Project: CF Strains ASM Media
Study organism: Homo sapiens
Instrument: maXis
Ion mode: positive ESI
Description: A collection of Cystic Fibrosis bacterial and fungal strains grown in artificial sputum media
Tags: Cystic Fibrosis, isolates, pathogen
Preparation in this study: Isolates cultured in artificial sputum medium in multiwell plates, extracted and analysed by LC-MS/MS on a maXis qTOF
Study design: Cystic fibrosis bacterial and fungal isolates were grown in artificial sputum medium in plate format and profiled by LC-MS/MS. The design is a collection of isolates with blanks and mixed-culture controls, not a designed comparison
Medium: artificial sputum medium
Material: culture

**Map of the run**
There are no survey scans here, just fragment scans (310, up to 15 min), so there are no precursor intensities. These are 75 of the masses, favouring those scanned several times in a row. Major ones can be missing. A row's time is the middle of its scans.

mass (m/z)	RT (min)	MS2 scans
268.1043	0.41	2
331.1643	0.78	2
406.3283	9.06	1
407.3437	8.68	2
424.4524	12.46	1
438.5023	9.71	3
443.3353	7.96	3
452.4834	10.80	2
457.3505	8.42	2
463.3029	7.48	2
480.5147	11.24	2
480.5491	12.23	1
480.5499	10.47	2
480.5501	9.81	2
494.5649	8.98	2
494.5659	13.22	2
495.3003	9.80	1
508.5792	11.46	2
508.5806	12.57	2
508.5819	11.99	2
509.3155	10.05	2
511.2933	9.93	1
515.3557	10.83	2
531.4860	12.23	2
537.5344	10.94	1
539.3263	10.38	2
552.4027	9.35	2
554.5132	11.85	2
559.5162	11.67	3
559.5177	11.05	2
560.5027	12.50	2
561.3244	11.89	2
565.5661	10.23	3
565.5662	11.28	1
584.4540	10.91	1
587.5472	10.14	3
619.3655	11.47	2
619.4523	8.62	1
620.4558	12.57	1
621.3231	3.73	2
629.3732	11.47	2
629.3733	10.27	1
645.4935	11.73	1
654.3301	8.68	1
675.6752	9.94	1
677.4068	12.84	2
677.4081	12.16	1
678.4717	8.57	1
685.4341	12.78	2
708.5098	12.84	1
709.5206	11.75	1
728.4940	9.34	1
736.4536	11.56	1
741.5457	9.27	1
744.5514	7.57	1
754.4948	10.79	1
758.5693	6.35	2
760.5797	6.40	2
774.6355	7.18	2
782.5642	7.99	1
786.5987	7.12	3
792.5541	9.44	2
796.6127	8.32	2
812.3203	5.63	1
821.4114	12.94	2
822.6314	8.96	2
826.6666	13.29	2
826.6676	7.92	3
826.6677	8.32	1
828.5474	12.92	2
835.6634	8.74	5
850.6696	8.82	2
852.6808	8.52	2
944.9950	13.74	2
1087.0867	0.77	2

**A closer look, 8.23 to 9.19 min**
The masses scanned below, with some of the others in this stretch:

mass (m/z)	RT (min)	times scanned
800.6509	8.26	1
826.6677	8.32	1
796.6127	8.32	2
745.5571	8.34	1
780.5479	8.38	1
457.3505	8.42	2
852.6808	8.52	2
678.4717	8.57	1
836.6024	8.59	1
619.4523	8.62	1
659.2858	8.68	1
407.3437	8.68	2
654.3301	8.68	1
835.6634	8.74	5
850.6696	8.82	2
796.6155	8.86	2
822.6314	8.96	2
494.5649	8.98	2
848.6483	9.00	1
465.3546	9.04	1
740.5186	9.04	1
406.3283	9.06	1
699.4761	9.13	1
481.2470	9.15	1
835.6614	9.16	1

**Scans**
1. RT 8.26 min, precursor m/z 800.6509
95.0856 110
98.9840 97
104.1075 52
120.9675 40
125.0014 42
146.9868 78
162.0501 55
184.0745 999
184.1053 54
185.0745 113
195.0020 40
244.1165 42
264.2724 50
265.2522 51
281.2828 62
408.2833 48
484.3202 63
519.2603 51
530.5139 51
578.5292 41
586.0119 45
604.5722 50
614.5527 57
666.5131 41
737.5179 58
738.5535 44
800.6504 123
Likely formula C46H90NO7P ([M+H]+, ion C46H91NO7P+). Confidence 0.75.
Assigned peaks: 95.0856 = C7H11+; 98.9840 = H4O4P+; 104.1075 = C5H14NO+; 120.9675 = C2H2O4P+; 265.2522 = C18H33O+; 281.2828 = C19H37O+; 530.5139 = C32H68NO4+; 578.5292 = C33H73NO4P+; 800.6504 = precursor

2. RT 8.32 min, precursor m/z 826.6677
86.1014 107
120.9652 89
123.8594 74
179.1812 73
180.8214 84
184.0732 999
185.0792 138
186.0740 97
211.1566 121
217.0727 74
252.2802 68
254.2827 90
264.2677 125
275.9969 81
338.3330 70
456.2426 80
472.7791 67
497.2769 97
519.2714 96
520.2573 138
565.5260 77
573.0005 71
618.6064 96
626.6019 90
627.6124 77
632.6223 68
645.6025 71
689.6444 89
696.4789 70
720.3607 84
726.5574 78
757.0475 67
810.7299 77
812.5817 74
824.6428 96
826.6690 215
ether phosphatidylcholine; PC O-40:3; C48H92NO7P; [M+H]+.
Assigned peaks: 184.0732 = C5H15NO4P+; 254.2827 = C17H36N+; 264.2677 = C18H34N+; 627.6124 = C43H79O2+; 689.6444 = C45H85O4+; 826.6690 = precursor

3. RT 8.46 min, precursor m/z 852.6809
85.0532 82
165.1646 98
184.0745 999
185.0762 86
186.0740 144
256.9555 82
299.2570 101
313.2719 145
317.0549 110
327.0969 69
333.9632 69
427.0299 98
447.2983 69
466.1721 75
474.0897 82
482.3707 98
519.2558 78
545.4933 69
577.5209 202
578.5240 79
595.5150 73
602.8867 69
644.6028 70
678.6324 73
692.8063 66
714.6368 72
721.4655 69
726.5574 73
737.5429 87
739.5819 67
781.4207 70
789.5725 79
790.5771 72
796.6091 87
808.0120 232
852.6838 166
[M+H]+ of PC O-42:4, C50H94NO7P (rule-based lipid annotation).
Assigned peaks: 165.1646 = C12H21+; 299.2570 = C18H35O3+; 313.2719 = C19H37O3+; 327.0969 = C15H20O6P+; 545.4933 = C36H65O3+; 577.5209 = C37H69O4+; 737.5429 = C43H78O7P+; 739.5819 = C47H80O4P+; 852.6838 = precursor

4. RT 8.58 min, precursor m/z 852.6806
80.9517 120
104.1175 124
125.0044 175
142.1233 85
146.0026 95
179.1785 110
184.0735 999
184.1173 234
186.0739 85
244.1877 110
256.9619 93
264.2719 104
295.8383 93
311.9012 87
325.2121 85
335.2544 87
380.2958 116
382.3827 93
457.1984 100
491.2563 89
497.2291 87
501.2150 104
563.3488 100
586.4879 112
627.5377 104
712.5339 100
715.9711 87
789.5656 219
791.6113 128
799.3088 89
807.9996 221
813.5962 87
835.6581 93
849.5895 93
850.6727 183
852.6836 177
Level 3: PC O-42:4 | C50H94NO7P | [M+H]+.
Assigned peaks: 142.1233 = C8H16NO+; 179.1785 = C13H23+; 184.0735 = C5H15NO4P+; 325.2121 = C15H34O5P+; 627.5377 = C41H71O4+; 712.5339 = C40H75NO7P+; 835.6581 = C50H92O7P+ (loss of NH3); 852.6836 = precursor

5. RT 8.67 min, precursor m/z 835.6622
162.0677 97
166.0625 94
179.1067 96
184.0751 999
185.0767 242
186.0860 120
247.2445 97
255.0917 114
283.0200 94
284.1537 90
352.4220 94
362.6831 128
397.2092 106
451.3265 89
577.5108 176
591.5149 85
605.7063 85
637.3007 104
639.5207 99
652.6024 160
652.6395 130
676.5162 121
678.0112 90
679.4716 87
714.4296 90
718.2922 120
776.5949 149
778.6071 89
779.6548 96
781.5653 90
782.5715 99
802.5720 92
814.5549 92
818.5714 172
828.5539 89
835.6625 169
Best ion formula, uncertain: C47H93N2NaO6P+. Another ion of the same compound would help confirm this. Confidence 0.53.
Assigned peaks: 179.1067 = C11H15O2+; 184.0751 = C12H10NO+; 776.5949 = C44H84NNaO6P+ (loss of C3H9N); 778.6071 = C44H86NNaO6P+ (loss of C3H7N); 835.6625 = precursor

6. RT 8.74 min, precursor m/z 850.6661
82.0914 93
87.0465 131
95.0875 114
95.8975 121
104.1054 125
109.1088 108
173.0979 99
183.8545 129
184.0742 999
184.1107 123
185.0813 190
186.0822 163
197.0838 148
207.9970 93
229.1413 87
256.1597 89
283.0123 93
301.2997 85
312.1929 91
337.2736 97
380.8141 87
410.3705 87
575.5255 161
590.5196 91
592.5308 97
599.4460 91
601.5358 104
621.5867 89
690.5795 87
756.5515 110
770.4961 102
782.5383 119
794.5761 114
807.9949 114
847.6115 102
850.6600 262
Lipid: PC O-42:5 (C50H92NO7P, [M+H]+). Only the total of carbons and double bonds is known.
Assigned peaks: 185.0813 = C9H13O4+; 312.1929 = C13H31NO5P+; 337.2736 = C21H37O3+; 592.5308 = C37H70NO4+; 599.4460 = C34H64O6P+; 621.5867 = C40H77O4+; 690.5795 = C39H81NO6P+; 850.6600 = precursor

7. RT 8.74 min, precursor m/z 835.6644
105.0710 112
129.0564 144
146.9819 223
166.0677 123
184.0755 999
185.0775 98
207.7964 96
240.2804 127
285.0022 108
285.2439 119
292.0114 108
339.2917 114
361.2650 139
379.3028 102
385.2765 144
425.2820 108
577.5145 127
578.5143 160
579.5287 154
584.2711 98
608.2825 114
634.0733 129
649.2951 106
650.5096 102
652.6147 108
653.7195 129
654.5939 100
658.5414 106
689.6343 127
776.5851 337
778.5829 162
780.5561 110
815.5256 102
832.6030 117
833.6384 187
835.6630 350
Best ion formula, uncertain: C49H92N2O6P+. A better scan would help confirm this.

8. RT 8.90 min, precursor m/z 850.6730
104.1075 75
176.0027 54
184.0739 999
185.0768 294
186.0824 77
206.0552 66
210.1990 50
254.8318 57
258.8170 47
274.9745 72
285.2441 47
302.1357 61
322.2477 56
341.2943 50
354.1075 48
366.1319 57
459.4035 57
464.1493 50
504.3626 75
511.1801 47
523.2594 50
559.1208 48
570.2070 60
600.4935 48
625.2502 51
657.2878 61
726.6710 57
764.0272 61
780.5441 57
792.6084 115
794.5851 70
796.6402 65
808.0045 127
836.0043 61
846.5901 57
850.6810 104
Best ion formula, uncertain: C48H94NNaO7P+. Another ion of the same compound would help confirm this. Confidence 0.67.
Assigned peaks: 104.1075 = C5H14NO+; 206.0552 = C5H14NNaO4P+; 285.2441 = C17H33O3+; 600.4935 = C36H67NNaO4+

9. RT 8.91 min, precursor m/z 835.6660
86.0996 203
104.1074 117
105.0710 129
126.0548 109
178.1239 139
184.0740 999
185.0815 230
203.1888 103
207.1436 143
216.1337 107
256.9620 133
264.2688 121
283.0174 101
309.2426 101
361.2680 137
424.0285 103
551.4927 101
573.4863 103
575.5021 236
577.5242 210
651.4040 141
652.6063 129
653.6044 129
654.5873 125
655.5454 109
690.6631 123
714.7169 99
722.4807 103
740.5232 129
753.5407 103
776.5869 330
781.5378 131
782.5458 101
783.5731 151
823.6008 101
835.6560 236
Likely formula C49H93N2O7P ([M+H-H2O]+, ion C49H92N2O6P+).

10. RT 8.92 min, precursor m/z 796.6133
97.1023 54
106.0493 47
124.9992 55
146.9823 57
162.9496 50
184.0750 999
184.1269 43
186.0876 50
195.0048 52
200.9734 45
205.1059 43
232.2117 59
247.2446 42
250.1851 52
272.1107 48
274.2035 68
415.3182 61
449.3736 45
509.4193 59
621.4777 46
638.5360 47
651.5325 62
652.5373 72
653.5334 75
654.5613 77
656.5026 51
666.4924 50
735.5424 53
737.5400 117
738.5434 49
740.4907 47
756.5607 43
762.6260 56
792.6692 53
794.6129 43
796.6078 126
Neutral losses: C3H9N to 737.5400. By mass alone: 97.1023 C7H13+. No formula scored well. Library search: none.

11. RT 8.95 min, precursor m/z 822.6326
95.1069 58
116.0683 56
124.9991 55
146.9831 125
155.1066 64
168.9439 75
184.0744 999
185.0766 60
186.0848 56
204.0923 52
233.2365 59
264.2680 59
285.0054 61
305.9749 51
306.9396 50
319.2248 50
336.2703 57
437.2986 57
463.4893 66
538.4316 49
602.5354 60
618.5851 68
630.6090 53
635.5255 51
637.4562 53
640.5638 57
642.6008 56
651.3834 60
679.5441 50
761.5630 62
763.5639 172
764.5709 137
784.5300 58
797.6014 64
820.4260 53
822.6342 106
Tentatively the lipid PC O-40:5 (C48H88NO7P, [M+H]+). Confidence 0.58.
Assigned peaks: 124.9991 = C2H6O4P+; 146.9831 = C4H4O4P+; 155.1066 = C9H15O2+; 264.2680 = C18H34N+; 319.2248 = C20H31O3+; 336.2703 = C24H34N+; 463.4893 = C32H63O+; 618.5851 = C40H76NO3+; 637.4562 = C37H66O6P+; 679.5441 = C41H76O5P+; 763.5639 = C45H80O7P+ (loss of C3H9N); 822.6342 = precursor

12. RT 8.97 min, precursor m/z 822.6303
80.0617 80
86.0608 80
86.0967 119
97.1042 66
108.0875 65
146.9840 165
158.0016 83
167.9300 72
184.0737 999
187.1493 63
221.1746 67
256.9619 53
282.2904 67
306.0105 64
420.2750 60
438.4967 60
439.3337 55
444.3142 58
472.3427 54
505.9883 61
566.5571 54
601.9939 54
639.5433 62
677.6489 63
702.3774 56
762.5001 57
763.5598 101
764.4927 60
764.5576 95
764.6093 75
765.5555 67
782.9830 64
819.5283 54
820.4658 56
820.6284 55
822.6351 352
Neutral losses: C3H9N to 763.5598. By mass alone: 86.0967 C5H12N+, 86.0608 C4H8NO+. No formula scored well. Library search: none.

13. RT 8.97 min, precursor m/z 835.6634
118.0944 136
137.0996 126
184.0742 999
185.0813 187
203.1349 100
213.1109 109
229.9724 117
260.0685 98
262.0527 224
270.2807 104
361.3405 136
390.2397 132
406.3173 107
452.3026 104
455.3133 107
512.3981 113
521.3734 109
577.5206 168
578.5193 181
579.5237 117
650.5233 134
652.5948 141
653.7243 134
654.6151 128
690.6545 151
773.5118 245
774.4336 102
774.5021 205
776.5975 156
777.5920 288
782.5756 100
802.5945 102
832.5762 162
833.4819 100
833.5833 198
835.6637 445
Best ion formula, uncertain: C49H92N2O6P+. A better scan would help confirm this. Confidence 0.71.
Assigned peaks: 270.2807 = C17H36NO+; 361.3405 = C20H45N2O3+; 776.5975 = C46H83NO6P+ (loss of C3H9N); 777.5920 = C45H82N2O6P+ (loss of C4H10); 835.6637 = precursor

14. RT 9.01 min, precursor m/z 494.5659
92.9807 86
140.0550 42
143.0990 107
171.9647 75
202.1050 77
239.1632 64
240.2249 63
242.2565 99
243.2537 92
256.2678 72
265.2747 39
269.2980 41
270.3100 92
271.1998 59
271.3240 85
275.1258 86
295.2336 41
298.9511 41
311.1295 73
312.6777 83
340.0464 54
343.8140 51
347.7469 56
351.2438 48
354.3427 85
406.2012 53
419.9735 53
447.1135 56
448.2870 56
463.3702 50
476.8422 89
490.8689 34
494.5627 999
Best ion formula, uncertain: C34H72N+. A better scan would help confirm this.

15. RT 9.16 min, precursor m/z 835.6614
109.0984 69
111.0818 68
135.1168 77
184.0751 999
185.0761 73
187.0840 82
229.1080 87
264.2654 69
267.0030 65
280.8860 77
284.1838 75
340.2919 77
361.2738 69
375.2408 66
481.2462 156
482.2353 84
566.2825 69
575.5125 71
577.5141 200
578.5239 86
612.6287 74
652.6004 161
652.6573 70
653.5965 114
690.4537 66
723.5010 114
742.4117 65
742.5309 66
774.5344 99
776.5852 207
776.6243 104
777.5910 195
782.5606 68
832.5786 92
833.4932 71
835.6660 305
Tentatively the lipid SM 44:4;O3 (C49H93N2O7P, [M+H-H2O]+). A better scan would help confirm this. Confidence 0.57.
Assigned peaks: 111.0818 = C7H11O+; 135.1168 = C10H15+; 184.0751 = C12H10NO+; 187.0840 = C4H16N2O4P+; 578.5239 = C33H73NO4P+; 612.6287 = C39H82NO3+; 652.6004 = C44H78NO2+; 777.5910 = C45H82N2O6P+ (loss of C4H10); 835.6660 = precursor

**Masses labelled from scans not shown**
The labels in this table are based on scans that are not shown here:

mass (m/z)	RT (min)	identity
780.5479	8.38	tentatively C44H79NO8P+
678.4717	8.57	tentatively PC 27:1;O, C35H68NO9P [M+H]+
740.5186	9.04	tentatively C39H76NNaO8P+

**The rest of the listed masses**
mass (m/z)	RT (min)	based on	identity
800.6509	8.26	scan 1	probably C46H90NO7P [M+H]+
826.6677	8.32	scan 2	PC O-40:3, C48H92NO7P [M+H]+
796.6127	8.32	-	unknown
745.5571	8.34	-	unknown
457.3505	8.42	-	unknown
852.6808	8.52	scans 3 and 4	PC O-42:4, C50H94NO7P [M+H]+
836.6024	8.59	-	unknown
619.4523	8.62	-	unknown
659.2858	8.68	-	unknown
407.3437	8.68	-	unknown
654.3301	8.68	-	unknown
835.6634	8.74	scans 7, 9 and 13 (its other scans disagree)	probably C49H93N2O7P [M+H-H2O]+
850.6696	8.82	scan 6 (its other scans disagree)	PC O-42:5, C50H92NO7P [M+H]+
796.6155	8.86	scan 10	unknown
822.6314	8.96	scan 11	tentatively PC O-40:5, C48H88NO7P [M+H]+
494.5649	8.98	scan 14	tentatively C34H72N+
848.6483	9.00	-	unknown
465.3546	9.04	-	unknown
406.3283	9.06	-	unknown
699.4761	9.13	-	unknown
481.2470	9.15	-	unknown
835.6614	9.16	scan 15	tentatively SM 44:4;O3, C49H93N2O7P [M+H-H2O]+